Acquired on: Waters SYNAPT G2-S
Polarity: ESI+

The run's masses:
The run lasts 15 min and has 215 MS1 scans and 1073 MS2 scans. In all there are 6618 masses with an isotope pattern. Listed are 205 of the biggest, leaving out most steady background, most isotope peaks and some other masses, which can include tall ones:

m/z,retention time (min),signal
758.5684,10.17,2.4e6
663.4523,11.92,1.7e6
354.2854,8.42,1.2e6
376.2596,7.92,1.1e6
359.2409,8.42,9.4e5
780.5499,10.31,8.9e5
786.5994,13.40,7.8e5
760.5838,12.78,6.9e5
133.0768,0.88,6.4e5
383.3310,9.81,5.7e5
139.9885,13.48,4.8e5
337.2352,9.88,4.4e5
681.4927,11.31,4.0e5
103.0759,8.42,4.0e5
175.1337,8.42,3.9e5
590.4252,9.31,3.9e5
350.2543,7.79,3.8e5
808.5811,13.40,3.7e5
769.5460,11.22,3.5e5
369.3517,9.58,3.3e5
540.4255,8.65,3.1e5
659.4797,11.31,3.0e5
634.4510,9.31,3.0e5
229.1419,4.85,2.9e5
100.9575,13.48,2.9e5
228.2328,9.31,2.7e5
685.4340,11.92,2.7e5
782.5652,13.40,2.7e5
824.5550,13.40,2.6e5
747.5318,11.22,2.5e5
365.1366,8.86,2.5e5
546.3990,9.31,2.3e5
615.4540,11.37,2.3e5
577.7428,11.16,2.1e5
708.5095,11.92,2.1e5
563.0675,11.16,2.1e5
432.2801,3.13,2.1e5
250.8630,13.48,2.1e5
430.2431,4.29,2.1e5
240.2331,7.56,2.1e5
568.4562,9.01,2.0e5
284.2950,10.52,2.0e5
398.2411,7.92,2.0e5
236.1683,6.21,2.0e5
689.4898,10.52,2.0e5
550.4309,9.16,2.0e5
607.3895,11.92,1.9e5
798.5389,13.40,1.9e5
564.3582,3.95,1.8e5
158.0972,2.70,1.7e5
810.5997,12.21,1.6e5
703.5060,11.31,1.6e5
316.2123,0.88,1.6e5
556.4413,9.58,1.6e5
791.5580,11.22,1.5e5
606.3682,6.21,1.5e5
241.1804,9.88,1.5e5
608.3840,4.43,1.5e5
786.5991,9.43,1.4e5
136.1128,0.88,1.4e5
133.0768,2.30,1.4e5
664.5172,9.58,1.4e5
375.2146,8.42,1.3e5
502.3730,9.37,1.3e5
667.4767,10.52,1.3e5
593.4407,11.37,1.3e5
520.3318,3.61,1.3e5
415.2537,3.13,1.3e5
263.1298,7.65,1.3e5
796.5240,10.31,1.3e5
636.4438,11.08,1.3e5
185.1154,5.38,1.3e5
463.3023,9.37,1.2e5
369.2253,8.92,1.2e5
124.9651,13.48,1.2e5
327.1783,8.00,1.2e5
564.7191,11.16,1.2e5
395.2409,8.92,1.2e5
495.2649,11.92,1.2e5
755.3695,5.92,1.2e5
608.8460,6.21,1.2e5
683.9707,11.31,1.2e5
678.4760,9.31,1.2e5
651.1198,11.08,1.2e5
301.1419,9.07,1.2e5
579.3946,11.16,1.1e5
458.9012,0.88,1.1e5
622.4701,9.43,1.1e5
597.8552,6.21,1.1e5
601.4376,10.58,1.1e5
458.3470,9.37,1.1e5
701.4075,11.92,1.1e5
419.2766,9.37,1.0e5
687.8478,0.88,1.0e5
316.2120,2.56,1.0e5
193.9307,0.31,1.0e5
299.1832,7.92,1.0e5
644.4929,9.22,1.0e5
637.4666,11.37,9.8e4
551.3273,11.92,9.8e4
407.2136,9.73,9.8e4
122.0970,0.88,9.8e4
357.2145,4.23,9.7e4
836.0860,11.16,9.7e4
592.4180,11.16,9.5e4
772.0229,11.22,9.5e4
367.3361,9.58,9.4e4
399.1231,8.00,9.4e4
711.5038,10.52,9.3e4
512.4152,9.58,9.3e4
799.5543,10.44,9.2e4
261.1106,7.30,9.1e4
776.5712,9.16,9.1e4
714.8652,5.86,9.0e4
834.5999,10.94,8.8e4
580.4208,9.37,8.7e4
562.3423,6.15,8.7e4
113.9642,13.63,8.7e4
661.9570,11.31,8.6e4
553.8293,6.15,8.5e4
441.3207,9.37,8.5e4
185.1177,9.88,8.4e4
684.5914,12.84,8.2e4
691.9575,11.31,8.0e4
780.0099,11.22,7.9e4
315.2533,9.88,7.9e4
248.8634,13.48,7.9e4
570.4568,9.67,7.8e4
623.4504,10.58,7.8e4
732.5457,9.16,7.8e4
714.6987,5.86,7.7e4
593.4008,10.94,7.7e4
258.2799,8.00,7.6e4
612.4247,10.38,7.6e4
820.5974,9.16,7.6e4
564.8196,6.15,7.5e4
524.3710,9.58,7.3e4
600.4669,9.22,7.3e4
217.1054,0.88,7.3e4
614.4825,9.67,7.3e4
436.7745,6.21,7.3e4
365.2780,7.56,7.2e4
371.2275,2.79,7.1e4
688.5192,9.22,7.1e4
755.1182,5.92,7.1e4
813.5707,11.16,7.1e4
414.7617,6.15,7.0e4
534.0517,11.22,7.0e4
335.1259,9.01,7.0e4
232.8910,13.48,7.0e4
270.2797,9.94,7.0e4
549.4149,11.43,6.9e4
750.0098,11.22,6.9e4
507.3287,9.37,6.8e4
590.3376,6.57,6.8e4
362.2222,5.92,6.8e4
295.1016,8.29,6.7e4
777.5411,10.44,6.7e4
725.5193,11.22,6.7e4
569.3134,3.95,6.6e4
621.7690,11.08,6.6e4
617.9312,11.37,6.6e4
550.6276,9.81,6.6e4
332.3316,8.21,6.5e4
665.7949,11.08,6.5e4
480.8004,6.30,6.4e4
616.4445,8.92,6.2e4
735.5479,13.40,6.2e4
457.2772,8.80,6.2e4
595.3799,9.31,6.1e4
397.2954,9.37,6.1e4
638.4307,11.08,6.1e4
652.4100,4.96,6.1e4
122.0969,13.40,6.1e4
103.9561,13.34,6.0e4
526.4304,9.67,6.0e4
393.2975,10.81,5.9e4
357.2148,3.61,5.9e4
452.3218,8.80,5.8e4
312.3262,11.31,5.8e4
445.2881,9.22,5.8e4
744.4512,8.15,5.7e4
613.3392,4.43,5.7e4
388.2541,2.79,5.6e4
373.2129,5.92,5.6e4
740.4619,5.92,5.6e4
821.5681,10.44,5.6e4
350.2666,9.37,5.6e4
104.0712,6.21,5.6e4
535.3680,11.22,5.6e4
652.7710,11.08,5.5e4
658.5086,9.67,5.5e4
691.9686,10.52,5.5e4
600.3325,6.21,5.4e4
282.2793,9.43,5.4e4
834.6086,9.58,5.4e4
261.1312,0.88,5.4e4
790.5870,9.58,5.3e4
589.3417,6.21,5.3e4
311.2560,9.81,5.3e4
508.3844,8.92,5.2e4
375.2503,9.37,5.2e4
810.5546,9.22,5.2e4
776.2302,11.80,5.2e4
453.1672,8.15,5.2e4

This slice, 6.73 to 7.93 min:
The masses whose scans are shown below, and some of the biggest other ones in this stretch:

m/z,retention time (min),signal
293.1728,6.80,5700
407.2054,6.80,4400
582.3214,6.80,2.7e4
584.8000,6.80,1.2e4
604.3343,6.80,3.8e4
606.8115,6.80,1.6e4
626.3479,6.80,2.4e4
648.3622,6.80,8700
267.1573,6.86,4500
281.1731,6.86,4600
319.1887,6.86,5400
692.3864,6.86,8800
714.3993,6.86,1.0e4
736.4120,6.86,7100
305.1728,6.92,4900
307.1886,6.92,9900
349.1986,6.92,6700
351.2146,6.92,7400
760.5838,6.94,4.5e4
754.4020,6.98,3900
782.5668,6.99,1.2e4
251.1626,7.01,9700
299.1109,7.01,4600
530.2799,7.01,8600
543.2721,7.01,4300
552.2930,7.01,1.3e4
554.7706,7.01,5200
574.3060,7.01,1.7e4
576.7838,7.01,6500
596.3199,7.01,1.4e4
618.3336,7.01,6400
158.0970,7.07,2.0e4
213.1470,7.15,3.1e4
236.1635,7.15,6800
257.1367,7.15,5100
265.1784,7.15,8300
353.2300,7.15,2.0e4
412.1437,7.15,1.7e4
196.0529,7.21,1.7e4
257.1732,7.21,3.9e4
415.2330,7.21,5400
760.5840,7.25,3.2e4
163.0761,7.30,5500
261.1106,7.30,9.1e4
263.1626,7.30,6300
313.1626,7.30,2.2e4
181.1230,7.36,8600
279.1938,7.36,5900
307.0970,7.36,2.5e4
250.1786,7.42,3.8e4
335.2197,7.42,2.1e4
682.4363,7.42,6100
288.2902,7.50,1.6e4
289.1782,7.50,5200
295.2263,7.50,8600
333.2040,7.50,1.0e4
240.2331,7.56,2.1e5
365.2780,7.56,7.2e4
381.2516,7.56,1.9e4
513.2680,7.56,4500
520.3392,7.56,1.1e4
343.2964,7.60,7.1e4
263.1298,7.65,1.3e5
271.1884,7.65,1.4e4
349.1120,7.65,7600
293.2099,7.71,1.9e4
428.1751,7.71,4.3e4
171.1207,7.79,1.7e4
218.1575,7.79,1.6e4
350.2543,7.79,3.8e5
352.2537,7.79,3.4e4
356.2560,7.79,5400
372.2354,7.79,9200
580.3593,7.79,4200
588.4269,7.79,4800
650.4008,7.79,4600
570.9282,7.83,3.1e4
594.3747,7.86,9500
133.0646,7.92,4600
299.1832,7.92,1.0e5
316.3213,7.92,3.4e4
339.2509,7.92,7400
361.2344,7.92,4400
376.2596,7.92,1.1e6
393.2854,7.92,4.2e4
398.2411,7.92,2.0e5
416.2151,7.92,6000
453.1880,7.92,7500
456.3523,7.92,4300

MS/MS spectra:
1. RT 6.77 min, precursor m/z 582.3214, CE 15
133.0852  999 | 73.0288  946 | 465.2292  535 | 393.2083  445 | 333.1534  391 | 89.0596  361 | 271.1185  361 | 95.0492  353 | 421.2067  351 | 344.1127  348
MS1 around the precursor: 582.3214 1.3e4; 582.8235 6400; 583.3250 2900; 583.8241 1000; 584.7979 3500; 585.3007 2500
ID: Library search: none. No formula scored well. The spectrum may be mixed.

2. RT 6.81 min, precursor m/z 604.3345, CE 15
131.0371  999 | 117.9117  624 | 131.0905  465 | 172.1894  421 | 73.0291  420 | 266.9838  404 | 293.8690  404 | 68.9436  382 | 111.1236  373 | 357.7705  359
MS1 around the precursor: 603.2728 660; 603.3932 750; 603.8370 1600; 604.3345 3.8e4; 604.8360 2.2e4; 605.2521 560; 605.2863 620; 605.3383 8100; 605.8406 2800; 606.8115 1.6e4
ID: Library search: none. No formula scored well.

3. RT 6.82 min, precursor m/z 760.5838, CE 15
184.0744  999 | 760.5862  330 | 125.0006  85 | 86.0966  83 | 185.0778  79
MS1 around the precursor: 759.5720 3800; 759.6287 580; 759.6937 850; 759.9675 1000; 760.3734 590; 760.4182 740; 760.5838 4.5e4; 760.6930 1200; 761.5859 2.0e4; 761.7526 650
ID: PC 34:1, C42H82NO8P, [M+H]+; phosphatidylcholine by its class-specific fragments. Sum composition; the individual chains are not resolved.
Annotated peaks: 86.0966: C5H12N+; 125.0006: C2H6O4P+; 184.0744: C5H15NO4P+; 760.5862: C42H83NO8P+ precursor

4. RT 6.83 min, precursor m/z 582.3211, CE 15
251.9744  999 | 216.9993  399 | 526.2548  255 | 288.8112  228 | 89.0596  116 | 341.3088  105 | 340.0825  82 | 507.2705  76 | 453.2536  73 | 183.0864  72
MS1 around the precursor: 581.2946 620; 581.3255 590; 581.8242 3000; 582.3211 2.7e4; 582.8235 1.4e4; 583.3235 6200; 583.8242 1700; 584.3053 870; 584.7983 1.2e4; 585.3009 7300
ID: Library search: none. No formula scored well.

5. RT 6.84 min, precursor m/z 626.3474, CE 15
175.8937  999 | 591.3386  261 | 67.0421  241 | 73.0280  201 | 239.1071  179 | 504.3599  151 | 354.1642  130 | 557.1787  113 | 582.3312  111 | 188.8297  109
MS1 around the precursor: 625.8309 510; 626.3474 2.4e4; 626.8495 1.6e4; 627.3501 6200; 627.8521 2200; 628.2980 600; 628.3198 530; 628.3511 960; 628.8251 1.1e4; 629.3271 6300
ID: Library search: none. No formula scored well.

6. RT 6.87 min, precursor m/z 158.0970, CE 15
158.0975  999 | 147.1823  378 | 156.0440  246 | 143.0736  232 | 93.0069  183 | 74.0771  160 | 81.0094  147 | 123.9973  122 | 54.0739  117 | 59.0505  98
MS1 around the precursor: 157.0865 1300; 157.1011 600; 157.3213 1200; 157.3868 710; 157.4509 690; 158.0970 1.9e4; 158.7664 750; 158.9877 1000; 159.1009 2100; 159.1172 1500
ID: Ion formula probably C11H12N+. The call may need more than this one scan. Much of the strong signal is not assigned to this ion.

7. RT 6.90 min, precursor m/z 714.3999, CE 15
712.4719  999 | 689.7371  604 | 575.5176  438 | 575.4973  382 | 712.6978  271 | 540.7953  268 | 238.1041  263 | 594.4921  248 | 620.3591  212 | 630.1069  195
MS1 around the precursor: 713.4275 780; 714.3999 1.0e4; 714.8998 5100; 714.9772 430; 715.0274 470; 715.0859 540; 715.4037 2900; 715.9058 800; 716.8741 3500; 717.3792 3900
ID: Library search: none. No formula scored well. The spectrum may be mixed.

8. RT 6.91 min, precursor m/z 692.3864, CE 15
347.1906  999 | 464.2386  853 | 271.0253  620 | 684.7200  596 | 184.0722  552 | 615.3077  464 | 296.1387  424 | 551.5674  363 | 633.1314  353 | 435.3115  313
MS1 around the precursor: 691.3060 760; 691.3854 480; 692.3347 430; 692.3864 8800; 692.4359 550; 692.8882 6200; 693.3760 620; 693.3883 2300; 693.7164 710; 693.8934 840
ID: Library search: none. No formula scored well. The spectrum may be mixed.

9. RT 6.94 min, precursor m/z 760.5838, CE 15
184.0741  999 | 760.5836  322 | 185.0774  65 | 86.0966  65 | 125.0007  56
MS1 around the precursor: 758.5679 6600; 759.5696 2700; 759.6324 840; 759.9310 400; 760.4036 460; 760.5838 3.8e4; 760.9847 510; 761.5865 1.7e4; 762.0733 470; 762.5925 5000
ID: Level 3: PC 34:1 | C42H82NO8P | [M+H]+. Only the total of carbons and double bonds is known.
Annotated peaks: 86.0966: C5H12N+; 125.0007: C2H6O4P+; 184.0741: C5H15NO4P+; 760.5836: C42H83NO8P+ precursor

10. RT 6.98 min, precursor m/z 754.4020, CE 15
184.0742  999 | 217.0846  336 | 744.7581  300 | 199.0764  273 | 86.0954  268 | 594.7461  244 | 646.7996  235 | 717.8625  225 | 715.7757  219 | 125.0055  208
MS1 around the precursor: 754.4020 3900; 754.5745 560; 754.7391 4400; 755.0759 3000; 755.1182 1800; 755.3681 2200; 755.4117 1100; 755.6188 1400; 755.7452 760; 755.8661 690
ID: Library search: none. No formula scored well. The spectrum may be mixed.

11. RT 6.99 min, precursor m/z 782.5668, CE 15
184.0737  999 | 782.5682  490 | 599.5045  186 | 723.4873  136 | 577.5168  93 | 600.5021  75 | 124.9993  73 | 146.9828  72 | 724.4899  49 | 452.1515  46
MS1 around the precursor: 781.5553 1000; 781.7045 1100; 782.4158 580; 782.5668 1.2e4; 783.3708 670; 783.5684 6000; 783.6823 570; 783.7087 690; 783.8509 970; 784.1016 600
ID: Composition C42H82NNaO8P+; not identified further. Likely class: Glycerophospholipids. This ion alone may not settle the call.
Annotated peaks: 146.9828: C2H5NaO4P+; 782.5682: C42H82NNaO8P+ precursor

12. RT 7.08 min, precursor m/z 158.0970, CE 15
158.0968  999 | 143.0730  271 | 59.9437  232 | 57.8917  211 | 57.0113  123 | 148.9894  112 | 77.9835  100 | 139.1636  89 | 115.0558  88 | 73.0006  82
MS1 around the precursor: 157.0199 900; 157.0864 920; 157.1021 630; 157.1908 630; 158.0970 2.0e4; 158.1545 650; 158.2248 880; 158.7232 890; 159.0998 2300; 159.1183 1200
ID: Ion formula probably C11H12N+. The call may need more than this one scan.

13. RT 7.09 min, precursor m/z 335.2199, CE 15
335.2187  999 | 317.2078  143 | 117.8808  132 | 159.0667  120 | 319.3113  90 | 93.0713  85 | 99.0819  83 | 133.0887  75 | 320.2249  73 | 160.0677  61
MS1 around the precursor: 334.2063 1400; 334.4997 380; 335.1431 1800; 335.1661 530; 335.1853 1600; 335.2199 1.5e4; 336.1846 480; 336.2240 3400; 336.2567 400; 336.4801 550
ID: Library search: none. No formula scored well.

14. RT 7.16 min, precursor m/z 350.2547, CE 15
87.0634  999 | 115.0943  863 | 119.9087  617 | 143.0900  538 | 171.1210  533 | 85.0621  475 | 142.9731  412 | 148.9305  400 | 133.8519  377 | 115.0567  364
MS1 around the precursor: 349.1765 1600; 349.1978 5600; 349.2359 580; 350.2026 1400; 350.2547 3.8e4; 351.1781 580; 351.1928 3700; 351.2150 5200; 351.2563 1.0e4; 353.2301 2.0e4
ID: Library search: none. No formula scored well.

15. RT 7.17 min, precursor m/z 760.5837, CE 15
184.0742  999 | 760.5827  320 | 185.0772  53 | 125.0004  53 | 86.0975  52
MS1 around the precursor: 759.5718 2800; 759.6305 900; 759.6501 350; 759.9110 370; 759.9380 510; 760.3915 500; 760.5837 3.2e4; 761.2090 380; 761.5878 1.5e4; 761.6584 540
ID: Ion C42H83NO8P+, likely [M+H]+ of C42H82NO8P; structure open.
Annotated peaks: 86.0975: C5H12N+; 125.0004: C2H6O4P+; 184.0742: C5H15NO4P+; 760.5827: C42H83NO8P+ precursor

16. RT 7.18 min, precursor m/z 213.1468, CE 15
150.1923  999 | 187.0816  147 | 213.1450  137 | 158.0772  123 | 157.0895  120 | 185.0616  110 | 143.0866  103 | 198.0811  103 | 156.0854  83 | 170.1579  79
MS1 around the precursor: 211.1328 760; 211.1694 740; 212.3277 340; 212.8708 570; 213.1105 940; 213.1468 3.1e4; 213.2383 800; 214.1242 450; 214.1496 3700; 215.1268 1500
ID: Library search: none. No formula scored well.

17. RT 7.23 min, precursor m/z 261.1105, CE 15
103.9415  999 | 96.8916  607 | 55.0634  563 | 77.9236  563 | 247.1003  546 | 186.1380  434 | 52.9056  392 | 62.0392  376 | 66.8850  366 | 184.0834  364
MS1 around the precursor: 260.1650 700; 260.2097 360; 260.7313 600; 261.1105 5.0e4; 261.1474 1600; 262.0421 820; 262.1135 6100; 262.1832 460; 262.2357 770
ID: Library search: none. No formula scored well.

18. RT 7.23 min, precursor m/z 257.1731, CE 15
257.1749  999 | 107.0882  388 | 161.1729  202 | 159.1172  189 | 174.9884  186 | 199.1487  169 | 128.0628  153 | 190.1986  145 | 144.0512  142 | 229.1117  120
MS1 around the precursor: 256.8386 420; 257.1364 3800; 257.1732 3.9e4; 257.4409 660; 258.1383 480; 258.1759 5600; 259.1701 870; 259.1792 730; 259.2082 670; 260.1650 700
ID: Composition C14H25O4+; not identified further. A better scan would help confirm this. Much of the strong signal is not assigned to this ion.

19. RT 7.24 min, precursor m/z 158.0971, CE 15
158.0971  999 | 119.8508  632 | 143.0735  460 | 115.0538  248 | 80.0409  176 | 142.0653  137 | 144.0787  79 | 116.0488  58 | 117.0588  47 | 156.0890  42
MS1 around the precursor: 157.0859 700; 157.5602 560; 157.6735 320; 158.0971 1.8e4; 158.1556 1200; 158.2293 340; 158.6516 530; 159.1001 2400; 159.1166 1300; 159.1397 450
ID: Ion formula probably C11H12N+. The call may need more than this one scan.

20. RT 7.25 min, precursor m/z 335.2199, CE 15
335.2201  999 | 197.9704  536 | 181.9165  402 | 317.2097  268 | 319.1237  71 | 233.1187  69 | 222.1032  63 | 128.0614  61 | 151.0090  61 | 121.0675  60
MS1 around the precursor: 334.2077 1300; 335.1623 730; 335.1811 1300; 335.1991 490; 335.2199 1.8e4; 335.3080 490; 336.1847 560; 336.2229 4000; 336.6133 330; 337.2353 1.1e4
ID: Ion formula probably C20H31O4+. The call may need more than this one scan.

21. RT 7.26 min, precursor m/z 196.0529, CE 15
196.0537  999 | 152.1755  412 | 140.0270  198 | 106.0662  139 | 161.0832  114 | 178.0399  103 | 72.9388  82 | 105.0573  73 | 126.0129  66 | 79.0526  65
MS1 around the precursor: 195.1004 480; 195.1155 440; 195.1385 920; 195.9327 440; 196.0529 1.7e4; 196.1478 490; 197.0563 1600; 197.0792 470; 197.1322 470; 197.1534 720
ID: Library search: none. No formula scored well.

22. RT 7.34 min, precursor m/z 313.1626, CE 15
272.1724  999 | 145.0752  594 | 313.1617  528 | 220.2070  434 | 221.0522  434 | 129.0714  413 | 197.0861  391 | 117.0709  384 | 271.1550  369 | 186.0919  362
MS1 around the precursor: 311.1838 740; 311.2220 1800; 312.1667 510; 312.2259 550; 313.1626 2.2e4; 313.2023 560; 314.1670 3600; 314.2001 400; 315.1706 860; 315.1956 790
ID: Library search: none. No formula scored well. Precursor loses C2H2O to 271.1550.

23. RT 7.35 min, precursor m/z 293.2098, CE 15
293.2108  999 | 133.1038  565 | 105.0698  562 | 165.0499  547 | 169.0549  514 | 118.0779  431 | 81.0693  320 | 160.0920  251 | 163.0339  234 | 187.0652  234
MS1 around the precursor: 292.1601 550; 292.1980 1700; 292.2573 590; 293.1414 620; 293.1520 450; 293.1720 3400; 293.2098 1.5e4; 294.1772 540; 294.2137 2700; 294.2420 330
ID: Ion formula probably C18H29O3+. A better scan would help confirm this. Much of the strong signal is not assigned to this ion.

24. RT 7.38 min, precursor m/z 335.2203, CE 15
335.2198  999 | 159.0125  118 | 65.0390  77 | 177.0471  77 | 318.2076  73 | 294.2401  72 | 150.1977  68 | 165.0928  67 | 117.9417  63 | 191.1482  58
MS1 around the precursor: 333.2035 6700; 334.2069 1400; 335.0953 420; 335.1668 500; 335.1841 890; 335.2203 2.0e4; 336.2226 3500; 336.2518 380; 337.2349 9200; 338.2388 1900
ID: Ion formula probably C20H31O4+.

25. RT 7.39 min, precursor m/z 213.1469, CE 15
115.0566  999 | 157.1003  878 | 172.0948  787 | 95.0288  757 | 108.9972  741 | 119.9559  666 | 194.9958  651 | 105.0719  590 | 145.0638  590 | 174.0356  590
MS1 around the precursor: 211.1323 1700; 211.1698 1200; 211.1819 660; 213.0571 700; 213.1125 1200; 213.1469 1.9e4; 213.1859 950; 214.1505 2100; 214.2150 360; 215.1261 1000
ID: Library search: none. No formula scored well.

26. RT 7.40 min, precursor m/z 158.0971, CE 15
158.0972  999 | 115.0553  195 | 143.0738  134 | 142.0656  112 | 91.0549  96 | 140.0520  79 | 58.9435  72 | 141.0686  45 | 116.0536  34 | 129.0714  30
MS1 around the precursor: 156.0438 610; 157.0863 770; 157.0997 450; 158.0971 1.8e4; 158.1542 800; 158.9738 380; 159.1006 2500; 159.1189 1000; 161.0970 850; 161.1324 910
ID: Ion formula probably C11H12N+. The call may need more than this one scan.
Annotated peaks: 91.0549: C7H7+ (C4H5N lost); 115.0553: C9H7+ (C2H5N lost); 142.0656: C10H8N+ (CH4 lost); 143.0738: C10H9N+•; 158.0972: C11H12N+ precursor

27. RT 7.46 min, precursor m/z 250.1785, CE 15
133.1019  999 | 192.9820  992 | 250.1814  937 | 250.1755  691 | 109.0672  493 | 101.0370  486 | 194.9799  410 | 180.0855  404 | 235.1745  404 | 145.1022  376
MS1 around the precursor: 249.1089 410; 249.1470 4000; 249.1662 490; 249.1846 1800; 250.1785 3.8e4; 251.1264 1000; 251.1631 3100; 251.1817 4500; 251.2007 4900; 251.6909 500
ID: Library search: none. No formula scored well.

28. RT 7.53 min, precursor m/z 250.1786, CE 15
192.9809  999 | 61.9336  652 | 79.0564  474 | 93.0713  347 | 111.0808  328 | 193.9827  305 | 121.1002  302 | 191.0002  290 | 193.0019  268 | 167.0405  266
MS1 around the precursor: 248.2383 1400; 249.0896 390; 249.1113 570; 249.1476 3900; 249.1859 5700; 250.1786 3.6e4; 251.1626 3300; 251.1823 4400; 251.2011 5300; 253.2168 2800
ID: Ion formula probably C15H24NO2+. Much of the strong signal is not assigned to this ion.

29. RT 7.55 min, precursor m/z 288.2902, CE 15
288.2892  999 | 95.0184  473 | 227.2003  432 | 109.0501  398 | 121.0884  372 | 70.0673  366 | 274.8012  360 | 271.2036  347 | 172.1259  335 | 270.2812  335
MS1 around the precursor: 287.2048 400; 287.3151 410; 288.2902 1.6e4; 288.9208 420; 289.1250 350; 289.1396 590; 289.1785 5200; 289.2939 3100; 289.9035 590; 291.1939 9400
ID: Ion formula probably C17H38NO2+. A better scan would help confirm this. Much of the strong signal is not assigned to this ion.

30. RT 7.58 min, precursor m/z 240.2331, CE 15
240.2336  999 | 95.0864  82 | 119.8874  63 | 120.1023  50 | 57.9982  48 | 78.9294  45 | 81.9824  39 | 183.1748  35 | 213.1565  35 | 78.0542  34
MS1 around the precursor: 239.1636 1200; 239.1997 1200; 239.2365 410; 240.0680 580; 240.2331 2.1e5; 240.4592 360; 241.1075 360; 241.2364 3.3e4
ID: Composition C15H30NO+; not identified further. Possibly formed in the source.

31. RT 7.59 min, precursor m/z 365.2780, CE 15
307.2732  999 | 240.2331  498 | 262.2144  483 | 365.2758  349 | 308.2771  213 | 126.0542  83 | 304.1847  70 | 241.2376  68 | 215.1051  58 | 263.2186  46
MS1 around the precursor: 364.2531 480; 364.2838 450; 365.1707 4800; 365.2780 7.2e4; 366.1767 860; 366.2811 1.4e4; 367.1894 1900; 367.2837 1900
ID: [M+Na]+ of C19H38N2O3: Lauramidopropyl betaine, CCCCCCCCCCCC(=O)NCCC[N+](C)(C)CC(=O)[O-], or an isomer much like it. Likely class: Carboxylic acids and derivatives.
Annotated peaks: 126.0542: C6H8NO2+; 240.2331: C15H30NO+ (C4H8NNaO2 lost); 262.2144: C15H29NNaO+ (C4H9NO2 lost); 365.2758: C19H38N2NaO3+ precursor

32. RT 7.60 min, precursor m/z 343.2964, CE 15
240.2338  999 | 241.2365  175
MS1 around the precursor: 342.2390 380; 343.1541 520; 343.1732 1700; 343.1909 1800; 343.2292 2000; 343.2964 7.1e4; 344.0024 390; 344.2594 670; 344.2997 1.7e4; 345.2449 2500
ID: Composition C19H39N2O3+; not identified further.
Annotated peaks: 240.2338: C15H30NO+ (C4H9NO2 lost)

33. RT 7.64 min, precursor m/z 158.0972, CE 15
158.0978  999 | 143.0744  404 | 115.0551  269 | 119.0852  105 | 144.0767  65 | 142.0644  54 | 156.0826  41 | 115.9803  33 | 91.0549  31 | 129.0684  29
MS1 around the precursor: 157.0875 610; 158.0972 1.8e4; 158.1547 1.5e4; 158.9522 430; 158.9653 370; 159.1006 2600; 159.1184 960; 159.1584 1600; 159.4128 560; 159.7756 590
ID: Ion C11H12N+, likely [M+H]+ of C11H11N; structure open. The spectrum may be mixed.
Annotated peaks: 91.0549: C7H7+ (C4H5N lost); 115.0551: C9H7+ (C2H5N lost); 119.0852: C9H11+ (C2HN lost); 142.0644: C10H8N+ (CH4 lost); 143.0744: C10H9N+•; 158.0978: C11H12N+ precursor

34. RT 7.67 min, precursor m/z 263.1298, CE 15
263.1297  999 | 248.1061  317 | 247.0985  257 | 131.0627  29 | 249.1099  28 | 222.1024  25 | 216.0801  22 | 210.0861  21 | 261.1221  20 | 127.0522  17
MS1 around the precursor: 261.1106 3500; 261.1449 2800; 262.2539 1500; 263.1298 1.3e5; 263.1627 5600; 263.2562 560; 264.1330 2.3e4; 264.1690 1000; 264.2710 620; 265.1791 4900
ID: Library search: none. Candidate ion formulas, none certain: C16H15N4+ 0.10.

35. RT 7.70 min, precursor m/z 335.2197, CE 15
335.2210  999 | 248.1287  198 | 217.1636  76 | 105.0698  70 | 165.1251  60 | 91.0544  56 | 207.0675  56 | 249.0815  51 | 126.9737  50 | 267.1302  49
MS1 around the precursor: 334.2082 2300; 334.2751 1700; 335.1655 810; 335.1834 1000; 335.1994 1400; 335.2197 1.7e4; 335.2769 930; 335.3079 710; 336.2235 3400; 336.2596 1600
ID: Ion formula probably C20H31O4+.

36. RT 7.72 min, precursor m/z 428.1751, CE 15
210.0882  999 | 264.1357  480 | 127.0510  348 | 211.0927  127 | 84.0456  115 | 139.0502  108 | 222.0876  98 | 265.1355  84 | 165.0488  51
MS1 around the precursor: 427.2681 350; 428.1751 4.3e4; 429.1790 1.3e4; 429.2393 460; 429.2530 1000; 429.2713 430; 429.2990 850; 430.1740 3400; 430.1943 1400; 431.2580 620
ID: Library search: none. No formula scored well.

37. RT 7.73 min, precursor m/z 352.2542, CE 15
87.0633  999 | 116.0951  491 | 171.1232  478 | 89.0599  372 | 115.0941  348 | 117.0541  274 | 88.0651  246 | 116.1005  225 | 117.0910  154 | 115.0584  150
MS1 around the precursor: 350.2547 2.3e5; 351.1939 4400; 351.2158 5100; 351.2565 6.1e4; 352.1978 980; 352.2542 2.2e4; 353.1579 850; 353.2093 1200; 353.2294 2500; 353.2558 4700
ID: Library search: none. No formula scored well.

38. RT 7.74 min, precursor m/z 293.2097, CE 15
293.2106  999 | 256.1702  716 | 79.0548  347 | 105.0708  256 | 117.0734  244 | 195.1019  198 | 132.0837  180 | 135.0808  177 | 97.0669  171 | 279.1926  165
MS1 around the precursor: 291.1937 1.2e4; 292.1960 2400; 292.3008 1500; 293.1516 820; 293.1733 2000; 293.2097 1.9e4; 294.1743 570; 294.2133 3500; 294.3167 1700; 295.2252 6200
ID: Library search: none. No formula scored well.

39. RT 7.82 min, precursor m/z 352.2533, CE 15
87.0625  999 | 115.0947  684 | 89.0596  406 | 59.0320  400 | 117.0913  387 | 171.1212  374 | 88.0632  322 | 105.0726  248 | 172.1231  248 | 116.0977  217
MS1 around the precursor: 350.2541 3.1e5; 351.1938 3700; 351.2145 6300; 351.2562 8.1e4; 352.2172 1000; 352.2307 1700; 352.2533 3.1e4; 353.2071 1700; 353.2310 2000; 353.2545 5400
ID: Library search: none. No formula scored well.

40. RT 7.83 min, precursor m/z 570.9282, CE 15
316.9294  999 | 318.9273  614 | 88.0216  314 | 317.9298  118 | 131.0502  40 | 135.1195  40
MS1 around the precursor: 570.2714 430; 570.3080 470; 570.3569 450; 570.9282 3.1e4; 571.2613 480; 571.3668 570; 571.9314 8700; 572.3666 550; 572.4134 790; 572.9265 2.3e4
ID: Likely inorganic or metal-containing ion.

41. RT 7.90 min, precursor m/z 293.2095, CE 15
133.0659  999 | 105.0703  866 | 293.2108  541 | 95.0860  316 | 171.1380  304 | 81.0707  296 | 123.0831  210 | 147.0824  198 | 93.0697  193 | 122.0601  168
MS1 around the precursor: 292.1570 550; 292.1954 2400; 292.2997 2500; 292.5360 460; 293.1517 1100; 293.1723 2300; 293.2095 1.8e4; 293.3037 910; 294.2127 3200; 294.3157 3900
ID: Ion formula probably C18H29O3+.
Annotated peaks: 81.0707: C6H9+; 93.0697: C7H9+; 95.0860: C7H11+ (C11H18O3 lost); 105.0703: C8H9+ (C10H20O3 lost); 133.0659: C9H9O+ (C9H20O2 lost); 171.1380: C10H19O2+ (C8H10O lost); 293.2108: C18H29O3+ precursor

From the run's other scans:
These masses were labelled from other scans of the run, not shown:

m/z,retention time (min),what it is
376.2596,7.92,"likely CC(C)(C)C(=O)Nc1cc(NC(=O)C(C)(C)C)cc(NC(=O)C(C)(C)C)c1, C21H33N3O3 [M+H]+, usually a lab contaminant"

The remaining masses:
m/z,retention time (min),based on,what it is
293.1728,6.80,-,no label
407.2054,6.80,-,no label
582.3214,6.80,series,"likely a PEG-type polymer or detergent, in a series 44.026 Da apart in neutral mass"
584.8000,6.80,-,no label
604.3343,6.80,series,"likely a PEG-type polymer or detergent, in a series 44.026 Da apart in neutral mass"
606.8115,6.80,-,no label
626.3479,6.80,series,"likely a PEG-type polymer or detergent, in a series 44.026 Da apart in neutral mass"
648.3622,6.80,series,"likely a PEG-type polymer or detergent, in a series 44.026 Da apart in neutral mass"
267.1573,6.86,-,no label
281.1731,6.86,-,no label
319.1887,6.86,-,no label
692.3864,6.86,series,"likely a PEG-type polymer or detergent, in a series 44.026 Da apart in neutral mass"
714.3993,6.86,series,"likely a PEG-type polymer or detergent, in a series 44.026 Da apart in neutral mass"
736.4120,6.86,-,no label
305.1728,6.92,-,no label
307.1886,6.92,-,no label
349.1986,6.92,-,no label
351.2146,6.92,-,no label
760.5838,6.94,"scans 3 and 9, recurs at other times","PC 34:1, C42H82NO8P [M+H]+ (perhaps background, or a peak's tail)"
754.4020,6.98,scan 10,no label
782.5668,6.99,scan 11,probably C42H82NNaO8P+
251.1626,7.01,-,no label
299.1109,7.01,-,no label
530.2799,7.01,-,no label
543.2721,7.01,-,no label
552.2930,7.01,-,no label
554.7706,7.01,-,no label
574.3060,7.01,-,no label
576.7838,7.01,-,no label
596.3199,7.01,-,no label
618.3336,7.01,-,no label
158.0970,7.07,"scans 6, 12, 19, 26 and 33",probably C11H11N [M+H]+ (the spectrum may be mixed)
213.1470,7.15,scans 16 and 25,no label
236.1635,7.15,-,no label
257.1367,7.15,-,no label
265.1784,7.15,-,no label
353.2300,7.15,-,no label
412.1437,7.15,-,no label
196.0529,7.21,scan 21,no label
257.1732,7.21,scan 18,probably C14H25O4+ (the spectrum may be mixed)
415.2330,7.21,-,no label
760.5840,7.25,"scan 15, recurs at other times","probably C42H82NO8P [M+H]+ (perhaps background, or a peak's tail)"
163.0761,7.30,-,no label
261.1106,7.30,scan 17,no label
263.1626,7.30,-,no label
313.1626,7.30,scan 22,no label
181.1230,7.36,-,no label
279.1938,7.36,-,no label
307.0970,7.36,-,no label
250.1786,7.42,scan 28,tentatively C15H24NO2+ (the spectrum may be mixed)
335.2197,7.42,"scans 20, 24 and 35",tentatively C20H31O4+
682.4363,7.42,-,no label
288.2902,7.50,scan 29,tentatively C17H38NO2+ (the spectrum may be mixed)
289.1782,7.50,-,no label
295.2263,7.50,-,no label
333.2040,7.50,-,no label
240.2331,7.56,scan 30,probably C15H30NO+
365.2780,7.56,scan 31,"Lauramidopropyl betaine or an isomer, C19H38N2O3 [M+Na]+, usually a lab contaminant"
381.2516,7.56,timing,"probably [M+K]+ of the molecule that gives 365.2780 (Lauramidopropyl betaine or an isomer), usually a lab contaminant"
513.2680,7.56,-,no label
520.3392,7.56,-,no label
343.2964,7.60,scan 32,C19H39N2O3+
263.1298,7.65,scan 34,no label
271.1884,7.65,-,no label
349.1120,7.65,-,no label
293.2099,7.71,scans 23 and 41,tentatively C18H29O3+ (the spectrum may be mixed)
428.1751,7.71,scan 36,no label
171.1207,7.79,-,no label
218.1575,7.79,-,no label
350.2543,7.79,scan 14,no label
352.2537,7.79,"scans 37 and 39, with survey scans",probably an isotope peak of 350.2543
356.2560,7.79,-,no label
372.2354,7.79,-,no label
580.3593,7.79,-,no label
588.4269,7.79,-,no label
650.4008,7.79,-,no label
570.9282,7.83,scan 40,probably an inorganic or metal-containing ion
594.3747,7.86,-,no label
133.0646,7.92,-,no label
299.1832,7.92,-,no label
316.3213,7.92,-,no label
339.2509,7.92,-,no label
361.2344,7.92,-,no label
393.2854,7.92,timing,"probably [M+NH4]+ of the molecule that gives 376.2596 (C21H33N3O3), usually a lab contaminant"
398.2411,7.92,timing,"probably [M+Na]+ of the molecule that gives 376.2596 (C21H33N3O3), usually a lab contaminant"
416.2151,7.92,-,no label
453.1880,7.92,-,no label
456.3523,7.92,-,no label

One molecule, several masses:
- At 7.56 min, 2 masses probably come from one molecule, Lauramidopropyl betaine or an isomer (C19H38N2O3), usually a lab contaminant: 365.2780 [M+Na]+ and 381.2516 [M+K]+.
- At 7.92 min, 3 masses probably come from one molecule, likely CC(C)(C)C(=O)Nc1cc(NC(=O)C(C)(C)C)cc(NC(=O)C(C)(C)C)c1 (C21H33N3O3), usually a lab contaminant: 376.2596 [M+H]+, 398.2411 [M+Na]+ and 393.2854 [M+NH4]+.